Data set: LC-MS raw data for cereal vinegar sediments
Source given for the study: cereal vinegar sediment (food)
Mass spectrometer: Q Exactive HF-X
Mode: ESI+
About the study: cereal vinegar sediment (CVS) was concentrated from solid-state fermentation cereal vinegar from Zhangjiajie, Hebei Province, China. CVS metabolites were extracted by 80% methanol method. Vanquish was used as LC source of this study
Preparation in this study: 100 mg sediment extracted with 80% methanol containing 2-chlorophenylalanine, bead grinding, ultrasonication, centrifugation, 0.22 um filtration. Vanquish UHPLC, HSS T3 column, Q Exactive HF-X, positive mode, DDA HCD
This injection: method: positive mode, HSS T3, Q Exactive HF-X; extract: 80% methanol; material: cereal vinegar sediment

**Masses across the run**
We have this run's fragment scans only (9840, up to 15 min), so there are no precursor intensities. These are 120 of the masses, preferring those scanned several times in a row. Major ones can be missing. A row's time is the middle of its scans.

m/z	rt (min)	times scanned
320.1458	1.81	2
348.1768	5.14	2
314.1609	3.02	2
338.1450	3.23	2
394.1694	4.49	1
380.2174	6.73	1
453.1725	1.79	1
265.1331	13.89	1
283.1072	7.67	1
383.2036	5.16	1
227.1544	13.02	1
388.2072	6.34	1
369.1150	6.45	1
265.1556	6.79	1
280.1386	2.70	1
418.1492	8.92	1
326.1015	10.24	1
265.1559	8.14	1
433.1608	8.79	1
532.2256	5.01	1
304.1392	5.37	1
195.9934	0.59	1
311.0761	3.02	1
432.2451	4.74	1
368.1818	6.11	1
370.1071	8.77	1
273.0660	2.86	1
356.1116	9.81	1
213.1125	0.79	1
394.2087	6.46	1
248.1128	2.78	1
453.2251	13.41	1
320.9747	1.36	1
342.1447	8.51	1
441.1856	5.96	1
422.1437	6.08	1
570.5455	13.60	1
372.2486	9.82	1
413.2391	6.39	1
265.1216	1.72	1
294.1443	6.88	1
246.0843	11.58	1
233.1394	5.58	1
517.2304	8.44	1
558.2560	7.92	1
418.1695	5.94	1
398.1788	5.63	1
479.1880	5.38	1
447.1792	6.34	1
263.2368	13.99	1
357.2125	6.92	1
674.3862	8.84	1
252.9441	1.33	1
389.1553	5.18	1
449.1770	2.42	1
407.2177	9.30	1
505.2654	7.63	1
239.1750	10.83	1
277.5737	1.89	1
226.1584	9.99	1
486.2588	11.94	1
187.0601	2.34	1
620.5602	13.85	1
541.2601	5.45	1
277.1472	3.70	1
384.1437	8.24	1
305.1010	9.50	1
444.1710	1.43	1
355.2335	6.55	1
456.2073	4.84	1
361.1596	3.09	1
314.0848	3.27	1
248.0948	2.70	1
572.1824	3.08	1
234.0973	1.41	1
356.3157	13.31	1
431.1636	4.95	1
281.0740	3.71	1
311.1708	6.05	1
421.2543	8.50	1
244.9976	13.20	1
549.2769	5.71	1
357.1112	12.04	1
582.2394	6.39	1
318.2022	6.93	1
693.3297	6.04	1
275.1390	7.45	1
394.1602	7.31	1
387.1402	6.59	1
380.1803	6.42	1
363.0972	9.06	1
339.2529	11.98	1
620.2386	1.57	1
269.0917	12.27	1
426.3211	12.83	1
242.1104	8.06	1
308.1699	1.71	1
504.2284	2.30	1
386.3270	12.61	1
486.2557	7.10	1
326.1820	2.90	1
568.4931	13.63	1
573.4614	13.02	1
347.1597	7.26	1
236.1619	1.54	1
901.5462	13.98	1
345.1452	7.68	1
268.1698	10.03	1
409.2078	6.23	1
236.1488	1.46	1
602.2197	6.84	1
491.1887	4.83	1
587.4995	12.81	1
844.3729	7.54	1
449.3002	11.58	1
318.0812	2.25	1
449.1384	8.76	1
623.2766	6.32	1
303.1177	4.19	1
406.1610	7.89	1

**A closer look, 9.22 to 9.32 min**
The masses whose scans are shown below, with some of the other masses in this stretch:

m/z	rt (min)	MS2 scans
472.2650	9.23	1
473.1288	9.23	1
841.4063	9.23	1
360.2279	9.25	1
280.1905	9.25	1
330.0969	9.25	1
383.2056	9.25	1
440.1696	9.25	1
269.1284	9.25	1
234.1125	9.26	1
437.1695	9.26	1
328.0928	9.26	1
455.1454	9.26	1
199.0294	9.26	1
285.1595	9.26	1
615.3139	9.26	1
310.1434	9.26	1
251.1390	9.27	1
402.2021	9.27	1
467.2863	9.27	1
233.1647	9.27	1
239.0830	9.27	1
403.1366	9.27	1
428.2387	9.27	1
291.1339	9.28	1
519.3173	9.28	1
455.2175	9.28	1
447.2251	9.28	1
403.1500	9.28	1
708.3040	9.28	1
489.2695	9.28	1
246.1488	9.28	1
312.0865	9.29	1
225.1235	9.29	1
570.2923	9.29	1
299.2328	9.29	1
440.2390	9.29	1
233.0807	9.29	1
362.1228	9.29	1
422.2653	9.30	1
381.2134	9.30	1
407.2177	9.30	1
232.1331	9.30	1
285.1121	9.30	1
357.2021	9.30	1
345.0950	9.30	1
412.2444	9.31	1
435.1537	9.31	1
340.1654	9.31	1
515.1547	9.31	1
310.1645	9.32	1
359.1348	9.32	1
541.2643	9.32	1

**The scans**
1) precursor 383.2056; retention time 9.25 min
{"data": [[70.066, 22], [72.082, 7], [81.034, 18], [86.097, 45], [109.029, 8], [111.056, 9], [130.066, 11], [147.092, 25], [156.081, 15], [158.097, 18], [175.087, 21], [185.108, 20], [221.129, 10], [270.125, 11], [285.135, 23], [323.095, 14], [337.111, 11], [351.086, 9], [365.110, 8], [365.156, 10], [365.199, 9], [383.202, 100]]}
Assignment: Fragments with one fitting formula: 158.097 C11H12N+, 156.081 C11H10N+, 147.092 C9H11N2+, 130.066 C9H8N+, 111.056 C5H7N2O+, 109.029 C6H5O2+, 86.097 C5H12N+, 81.034 C5H5O+, 70.066 C4H8N+. Commonly read as 130.066 (indole methylene), 86.097 (leucine or isoleucine immonium), 70.066 (proline immonium), though other structures fit.

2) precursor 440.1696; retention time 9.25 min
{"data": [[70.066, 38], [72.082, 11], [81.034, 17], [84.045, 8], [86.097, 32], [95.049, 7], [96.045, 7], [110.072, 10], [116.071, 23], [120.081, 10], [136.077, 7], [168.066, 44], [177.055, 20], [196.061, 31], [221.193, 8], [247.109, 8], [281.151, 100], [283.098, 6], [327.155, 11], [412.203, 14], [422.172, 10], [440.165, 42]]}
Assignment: Candidate ion formulas, none certain: C16H30N3O9S+, score 0.18. Fragments with one fitting formula: 168.066 C8H10NO3+, 136.077 C8H10NO+, 120.081 C8H10N+, 116.071 C5H10NO2+, 110.072 C5H8N3+, 96.045 C5H6NO+, 95.049 C6H7O+, 86.097 C5H12N+, 84.045 C4H6NO+, 81.034 C5H5O+, 72.082 C4H10N+, 70.066 C4H8N+. Commonly read as 86.097 (leucine or isoleucine immonium), 70.066 (proline immonium), though other structures fit.

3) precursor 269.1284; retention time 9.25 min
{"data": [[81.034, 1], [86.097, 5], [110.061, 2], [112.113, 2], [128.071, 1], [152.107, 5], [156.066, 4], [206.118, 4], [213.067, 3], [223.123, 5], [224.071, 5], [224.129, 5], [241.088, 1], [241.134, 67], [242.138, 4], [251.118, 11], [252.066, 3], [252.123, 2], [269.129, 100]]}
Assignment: Ion C16H17N2O2+, likely [M+H]+ of C16H16N2O2; structure open.
Fragment ions: 269.129 C16H17N2O2+ (precursor); 251.118 C16H15N2O+; 241.134 C15H17N2O+; 224.071 C14H10NO2+; 223.123 C15H15N2+; 213.067 C12H9N2O2+
Structure candidates for C16H16N2O2 [M+H]+, most likely first: 1-butyl-9H-pyrido[3,4-b]indole-3-carboxylic acid, CCCCc1nc(C(=O)O)cc2c1[nH]c1ccccc12, p=0.10; none of these, p=0.90

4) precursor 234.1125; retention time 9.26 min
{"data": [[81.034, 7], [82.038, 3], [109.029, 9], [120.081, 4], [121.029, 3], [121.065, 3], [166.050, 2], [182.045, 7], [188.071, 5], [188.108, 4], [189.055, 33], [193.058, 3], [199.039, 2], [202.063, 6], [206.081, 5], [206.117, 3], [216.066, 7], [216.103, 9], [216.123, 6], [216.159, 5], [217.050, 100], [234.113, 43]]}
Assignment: The ion is C13H16NO3+.

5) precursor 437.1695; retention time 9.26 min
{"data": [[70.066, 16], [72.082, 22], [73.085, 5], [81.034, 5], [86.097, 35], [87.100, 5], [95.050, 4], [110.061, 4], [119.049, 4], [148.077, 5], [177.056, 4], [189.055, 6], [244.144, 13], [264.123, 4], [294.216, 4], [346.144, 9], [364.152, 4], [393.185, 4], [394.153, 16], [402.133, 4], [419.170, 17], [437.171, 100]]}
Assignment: Neutral losses: H2O + NH3 to 402.133. Fragments with one fitting formula: 119.049 C8H7O+, 95.050 C6H7O+, 86.097 C5H12N+, 81.034 C5H5O+, 72.082 C4H10N+. Commonly read as 86.097 (leucine or isoleucine immonium), though other structures fit.

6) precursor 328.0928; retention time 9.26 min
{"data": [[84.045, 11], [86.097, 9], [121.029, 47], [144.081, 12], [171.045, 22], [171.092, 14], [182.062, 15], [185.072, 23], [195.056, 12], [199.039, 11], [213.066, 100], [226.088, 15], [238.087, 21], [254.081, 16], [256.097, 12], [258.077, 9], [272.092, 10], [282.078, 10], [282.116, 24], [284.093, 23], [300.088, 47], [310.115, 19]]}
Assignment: Ion C16H14N3O5+, likely [M+H]+ of C16H13N3O5; structure open.
Fragment ions: 258.077 C14H12NO4+; 238.087 C15H12NO2+; 226.088 C14H12NO2+; 213.066 C12H9N2O2+; 199.039 C12H7O3+; 195.056 C12H7N2O+; 185.072 C11H9N2O+; 182.062 C12H8NO+; 171.092 C11H11N2+; 171.045 C11H7O2+; 144.081 C10H10N+; 121.029 C7H5O2+; 84.045 C4H6NO+

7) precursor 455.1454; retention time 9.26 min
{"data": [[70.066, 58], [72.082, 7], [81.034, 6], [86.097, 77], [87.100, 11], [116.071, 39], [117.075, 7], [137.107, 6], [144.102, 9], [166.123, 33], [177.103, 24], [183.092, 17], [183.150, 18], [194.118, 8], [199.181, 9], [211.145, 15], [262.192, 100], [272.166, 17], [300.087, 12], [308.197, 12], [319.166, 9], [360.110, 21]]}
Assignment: Fragments with one fitting formula: 166.123 C10H16NO+, 116.071 C5H10NO2+, 86.097 C5H12N+, 81.034 C5H5O+, 72.082 C4H10N+, 70.066 C4H8N+. Commonly read as 86.097 (leucine or isoleucine immonium), 70.066 (proline immonium), though other structures fit.

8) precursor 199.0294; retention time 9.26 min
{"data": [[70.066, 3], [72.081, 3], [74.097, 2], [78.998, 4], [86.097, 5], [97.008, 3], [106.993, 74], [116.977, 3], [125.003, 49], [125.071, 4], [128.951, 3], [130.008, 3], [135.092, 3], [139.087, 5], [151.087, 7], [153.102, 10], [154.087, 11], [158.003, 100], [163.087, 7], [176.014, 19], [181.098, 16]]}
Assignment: Not annotated.

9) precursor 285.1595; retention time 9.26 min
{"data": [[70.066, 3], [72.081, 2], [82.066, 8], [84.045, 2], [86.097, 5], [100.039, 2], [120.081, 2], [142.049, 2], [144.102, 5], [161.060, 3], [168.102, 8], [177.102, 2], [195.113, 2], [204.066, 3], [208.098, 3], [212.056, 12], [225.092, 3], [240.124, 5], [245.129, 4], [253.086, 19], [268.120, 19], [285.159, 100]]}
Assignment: Tentative composition C17H21N2O2+.

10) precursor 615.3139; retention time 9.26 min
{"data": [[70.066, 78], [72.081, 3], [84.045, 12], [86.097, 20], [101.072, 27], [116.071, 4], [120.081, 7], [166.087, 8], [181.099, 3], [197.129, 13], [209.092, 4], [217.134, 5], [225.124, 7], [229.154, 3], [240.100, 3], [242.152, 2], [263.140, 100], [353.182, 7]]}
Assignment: Ion C30H43N6O8+, likely [M+H]+ of C30H42N6O8; structure open.
Fragment ions: 263.140 C14H19N2O3+; 225.124 C11H17N2O3+; 217.134 C13H17N2O+; 197.129 C10H17N2O2+; 166.087 C9H12NO2+; 120.081 C8H10N+; 116.071 C5H10NO2+; 101.072 C4H9N2O+; 86.097 C5H12N+; 84.045 C4H6NO+; 70.066 C4H8N+

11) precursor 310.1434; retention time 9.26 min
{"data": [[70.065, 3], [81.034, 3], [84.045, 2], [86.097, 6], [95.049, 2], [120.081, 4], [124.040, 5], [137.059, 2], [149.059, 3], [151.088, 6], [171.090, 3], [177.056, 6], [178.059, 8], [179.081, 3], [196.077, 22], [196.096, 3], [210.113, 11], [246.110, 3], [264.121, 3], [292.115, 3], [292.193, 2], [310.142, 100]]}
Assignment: Fragments with one fitting formula: 151.088 C8H11N2O+, 124.040 C6H6NO2+, 120.081 C8H10N+, 95.049 C6H7O+, 86.097 C5H12N+, 84.045 C4H6NO+, 81.034 C5H5O+, 70.065 C4H8N+. Commonly read as 120.081 (phenylalanine immonium), 86.097 (leucine or isoleucine immonium), though other structures fit.

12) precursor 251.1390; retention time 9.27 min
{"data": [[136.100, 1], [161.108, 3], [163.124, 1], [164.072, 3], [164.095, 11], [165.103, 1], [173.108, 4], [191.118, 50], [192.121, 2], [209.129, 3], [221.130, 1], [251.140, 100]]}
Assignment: The ion is C13H19N2O3+.
Fragment ions: 251.140 C13H19N2O3+ (precursor); 209.129 C11H17N2O2+; 191.118 C11H15N2O+; 173.108 C11H13N2+; 164.095 C9H12N2O+•; 164.072 C9H10NO2+; 161.108 C10H13N2+

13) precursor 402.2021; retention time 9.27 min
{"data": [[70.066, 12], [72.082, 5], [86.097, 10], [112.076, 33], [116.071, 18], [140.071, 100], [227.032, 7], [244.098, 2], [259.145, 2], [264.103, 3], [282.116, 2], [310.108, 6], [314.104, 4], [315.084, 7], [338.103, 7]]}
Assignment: Ion C21H28N3O5+, likely [M+H]+ of C21H27N3O5; structure open. Likely class: Polypeptides.
Fragment ions: 310.108 C18H16NO4+; 140.071 C7H10NO2+; 116.071 C5H10NO2+; 112.076 C6H10NO+; 86.097 C5H12N+; 72.082 C4H10N+; 70.066 C4H8N+
Structure candidates for C21H27N3O5 [M+H]+, most likely first: CC(=O)N1CCCC1C(=O)NC(Cc1ccccc1)C(=O)N1CCCC1C(=O)O (in silico), p=0.20; none of these, p=0.80

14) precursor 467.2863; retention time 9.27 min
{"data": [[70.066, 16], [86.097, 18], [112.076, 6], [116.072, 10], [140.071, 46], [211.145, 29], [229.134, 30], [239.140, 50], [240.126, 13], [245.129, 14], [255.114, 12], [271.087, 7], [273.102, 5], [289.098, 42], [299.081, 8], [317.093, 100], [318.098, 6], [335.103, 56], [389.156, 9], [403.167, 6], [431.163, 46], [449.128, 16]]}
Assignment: Fragments with one fitting formula: 140.071 C7H10NO2+, 116.072 C5H10NO2+, 112.076 C6H10NO+, 86.097 C5H12N+, 70.066 C4H8N+. Commonly read as 86.097 (leucine or isoleucine immonium), 70.066 (proline immonium), though other structures fit.

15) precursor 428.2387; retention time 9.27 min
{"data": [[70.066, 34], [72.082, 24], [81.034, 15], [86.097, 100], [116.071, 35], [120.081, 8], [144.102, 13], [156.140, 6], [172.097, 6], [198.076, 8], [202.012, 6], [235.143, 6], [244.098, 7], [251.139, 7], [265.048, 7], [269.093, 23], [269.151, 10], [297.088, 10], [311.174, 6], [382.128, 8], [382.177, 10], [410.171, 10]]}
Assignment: Candidate ion formulas, none certain: C20H34N3O7+, score 0.33. Fragments with one fitting formula: 172.097 C8H14NO3+, 156.140 C9H18NO+, 144.102 C7H14NO2+, 120.081 C8H10N+, 116.071 C5H10NO2+, 86.097 C5H12N+, 81.034 C5H5O+, 72.082 C4H10N+, 70.066 C4H8N+. Commonly read as 86.097 (leucine or isoleucine immonium), 70.066 (proline immonium), though other structures fit.

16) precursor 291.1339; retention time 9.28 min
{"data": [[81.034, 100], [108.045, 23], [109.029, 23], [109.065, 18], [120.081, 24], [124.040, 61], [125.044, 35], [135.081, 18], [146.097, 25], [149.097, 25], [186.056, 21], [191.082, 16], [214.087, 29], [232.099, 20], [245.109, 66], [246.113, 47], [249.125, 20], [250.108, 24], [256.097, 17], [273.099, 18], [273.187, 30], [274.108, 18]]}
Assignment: Ion C15H19N2O4+, likely [M+H]+ of C15H18N2O4; structure open.
Fragment ions: 256.097 C15H14NO3+; 250.108 C13H16NO4+; 249.125 C13H17N2O3+; 246.113 C14H16NO3+; 232.099 C13H14NO3+; 214.087 C13H12NO2+; 191.082 C10H11N2O2+; 186.056 C11H8NO2+; 149.097 C10H13O+; 146.097 C10H12N+; 135.081 C9H11O+; 124.040 C6H6NO2+; 120.081 C8H10N+; 109.065 C7H9O+; 109.029 C6H5O2+; 108.045 C6H6NO+; 81.034 C5H5O+

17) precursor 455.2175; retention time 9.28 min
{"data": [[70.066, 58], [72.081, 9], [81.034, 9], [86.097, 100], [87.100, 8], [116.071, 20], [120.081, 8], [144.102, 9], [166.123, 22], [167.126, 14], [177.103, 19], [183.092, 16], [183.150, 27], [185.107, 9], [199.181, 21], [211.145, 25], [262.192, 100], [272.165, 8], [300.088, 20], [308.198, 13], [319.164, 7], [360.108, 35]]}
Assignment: Fragments with one fitting formula: 166.123 C10H16NO+, 144.102 C7H14NO2+, 120.081 C8H10N+, 116.071 C5H10NO2+, 86.097 C5H12N+, 81.034 C5H5O+, 72.081 C4H10N+, 70.066 C4H8N+. Commonly read as 86.097 (leucine or isoleucine immonium), 70.066 (proline immonium), though other structures fit.

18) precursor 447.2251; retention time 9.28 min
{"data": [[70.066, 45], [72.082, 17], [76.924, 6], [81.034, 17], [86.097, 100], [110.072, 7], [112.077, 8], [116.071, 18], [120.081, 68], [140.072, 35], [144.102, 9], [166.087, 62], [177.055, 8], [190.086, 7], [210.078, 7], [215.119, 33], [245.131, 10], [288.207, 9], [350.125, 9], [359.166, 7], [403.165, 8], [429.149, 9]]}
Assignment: Fragments with one fitting formula: 140.072 C7H10NO2+, 120.081 C8H10N+, 116.071 C5H10NO2+, 112.077 C6H10NO+, 110.072 C5H8N3+, 86.097 C5H12N+, 81.034 C5H5O+, 72.082 C4H10N+, 70.066 C4H8N+. Commonly read as 120.081 (phenylalanine immonium), 86.097 (leucine or isoleucine immonium), 70.066 (proline immonium), though other structures fit.

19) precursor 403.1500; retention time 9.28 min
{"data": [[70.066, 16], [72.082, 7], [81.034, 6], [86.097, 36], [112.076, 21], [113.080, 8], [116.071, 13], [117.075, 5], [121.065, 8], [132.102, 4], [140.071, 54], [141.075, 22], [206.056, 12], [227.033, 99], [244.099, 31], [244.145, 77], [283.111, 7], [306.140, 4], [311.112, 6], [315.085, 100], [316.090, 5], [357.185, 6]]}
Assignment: Fragments with one fitting formula: 140.071 C7H10NO2+, 121.065 C8H9O+, 116.071 C5H10NO2+, 112.076 C6H10NO+, 86.097 C5H12N+, 81.034 C5H5O+, 70.066 C4H8N+. Commonly read as 86.097 (leucine or isoleucine immonium), 70.066 (proline immonium), though other structures fit.

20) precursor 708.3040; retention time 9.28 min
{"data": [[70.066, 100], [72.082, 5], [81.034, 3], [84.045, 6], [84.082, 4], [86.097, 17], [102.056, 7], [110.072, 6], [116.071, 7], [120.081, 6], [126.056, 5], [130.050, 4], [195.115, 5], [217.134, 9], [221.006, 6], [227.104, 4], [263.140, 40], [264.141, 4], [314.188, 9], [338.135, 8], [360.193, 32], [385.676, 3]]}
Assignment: Fragments with one fitting formula: 120.081 C8H10N+, 116.071 C5H10NO2+, 110.072 C5H8N3+, 102.056 C4H8NO2+, 86.097 C5H12N+, 84.045 C4H6NO+. Commonly read as 86.097 (leucine or isoleucine immonium), though other structures fit.

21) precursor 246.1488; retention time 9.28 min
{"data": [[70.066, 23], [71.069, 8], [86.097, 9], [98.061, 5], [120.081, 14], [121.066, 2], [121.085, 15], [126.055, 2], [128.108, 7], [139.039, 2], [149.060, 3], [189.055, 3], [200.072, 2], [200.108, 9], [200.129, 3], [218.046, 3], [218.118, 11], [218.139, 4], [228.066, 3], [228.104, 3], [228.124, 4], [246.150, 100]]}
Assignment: The ion is C15H20NO2+.
Fragment ions: 246.150 C15H20NO2+ (precursor); 218.118 C13H16NO2+; 200.108 C13H14NO+; 149.060 C9H9O2+; 128.108 C7H14NO+; 126.055 C6H8NO2+; 121.066 C8H9O+; 120.081 C8H10N+; 98.061 C5H8NO+; 86.097 C5H12N+; 70.066 C4H8N+

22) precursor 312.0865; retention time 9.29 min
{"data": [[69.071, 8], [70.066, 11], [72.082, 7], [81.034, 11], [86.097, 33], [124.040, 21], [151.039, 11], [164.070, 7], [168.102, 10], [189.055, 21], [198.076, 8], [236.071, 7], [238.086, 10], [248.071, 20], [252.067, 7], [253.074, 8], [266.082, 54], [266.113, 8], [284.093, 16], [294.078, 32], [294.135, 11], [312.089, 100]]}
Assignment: The ion is C17H14NO5+.
Fragment ions: 312.089 C17H14NO5+ (precursor); 294.078 C17H12NO4+; 284.093 C16H14NO4+; 266.082 C16H12NO3+; 253.074 C15H11NO3+•; 252.067 C15H10NO3+; 236.071 C15H10NO2+; 189.055 C11H9O3+; 164.070 C9H10NO2+; 124.040 C6H6NO2+; 81.034 C5H5O+

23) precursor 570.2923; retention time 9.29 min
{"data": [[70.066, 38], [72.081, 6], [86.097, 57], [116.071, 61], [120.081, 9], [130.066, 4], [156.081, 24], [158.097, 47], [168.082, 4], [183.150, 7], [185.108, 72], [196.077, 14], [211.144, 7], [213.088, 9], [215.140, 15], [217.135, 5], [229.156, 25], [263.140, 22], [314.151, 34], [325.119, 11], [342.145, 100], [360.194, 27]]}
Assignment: Fragments with one fitting formula: 158.097 C11H12N+, 156.081 C11H10N+, 120.081 C8H10N+, 116.071 C5H10NO2+, 86.097 C5H12N+, 72.081 C4H10N+.

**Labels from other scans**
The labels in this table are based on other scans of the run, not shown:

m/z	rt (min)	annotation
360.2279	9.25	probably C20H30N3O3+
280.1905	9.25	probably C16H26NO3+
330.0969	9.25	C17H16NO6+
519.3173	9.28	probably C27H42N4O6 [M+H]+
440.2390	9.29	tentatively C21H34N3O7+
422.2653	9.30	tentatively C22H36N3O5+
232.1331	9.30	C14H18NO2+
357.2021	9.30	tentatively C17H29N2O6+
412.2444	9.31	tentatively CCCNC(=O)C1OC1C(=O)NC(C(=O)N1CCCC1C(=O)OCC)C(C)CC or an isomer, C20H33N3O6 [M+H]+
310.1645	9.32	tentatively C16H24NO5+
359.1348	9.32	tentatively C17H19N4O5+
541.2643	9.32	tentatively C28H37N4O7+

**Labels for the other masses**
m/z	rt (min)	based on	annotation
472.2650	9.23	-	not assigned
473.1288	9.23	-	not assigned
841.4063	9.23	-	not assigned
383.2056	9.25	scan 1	not assigned
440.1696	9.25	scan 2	not assigned
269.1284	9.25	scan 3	probably C16H16N2O2 [M+H]+
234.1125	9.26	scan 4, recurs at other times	probably C13H16NO3+ (perhaps background, or a peak's tail)
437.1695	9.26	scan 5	not assigned
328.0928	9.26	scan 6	probably C16H13N3O5 [M+H]+
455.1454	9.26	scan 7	not assigned
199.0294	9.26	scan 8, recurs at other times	not assigned (perhaps background, or a peak's tail)
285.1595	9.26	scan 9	tentatively C17H21N2O2+
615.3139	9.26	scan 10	probably C30H42N6O8 [M+H]+
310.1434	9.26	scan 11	not assigned
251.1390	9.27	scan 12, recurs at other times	C13H19N2O3+ (perhaps background, or a peak's tail)
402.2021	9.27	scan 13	probably C21H27N3O5 [M+H]+
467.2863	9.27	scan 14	not assigned
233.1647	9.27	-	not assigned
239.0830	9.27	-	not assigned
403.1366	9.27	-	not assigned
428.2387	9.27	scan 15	not assigned
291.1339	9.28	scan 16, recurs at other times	probably C15H18N2O4 [M+H]+ (perhaps background, or a peak's tail)
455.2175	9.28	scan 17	not assigned
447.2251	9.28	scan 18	not assigned
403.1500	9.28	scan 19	not assigned
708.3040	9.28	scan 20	not assigned
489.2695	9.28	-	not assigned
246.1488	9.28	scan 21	C15H20NO2+
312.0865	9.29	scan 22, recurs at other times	C17H14NO5+ (perhaps background, or a peak's tail)
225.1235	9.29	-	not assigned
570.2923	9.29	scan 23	not assigned
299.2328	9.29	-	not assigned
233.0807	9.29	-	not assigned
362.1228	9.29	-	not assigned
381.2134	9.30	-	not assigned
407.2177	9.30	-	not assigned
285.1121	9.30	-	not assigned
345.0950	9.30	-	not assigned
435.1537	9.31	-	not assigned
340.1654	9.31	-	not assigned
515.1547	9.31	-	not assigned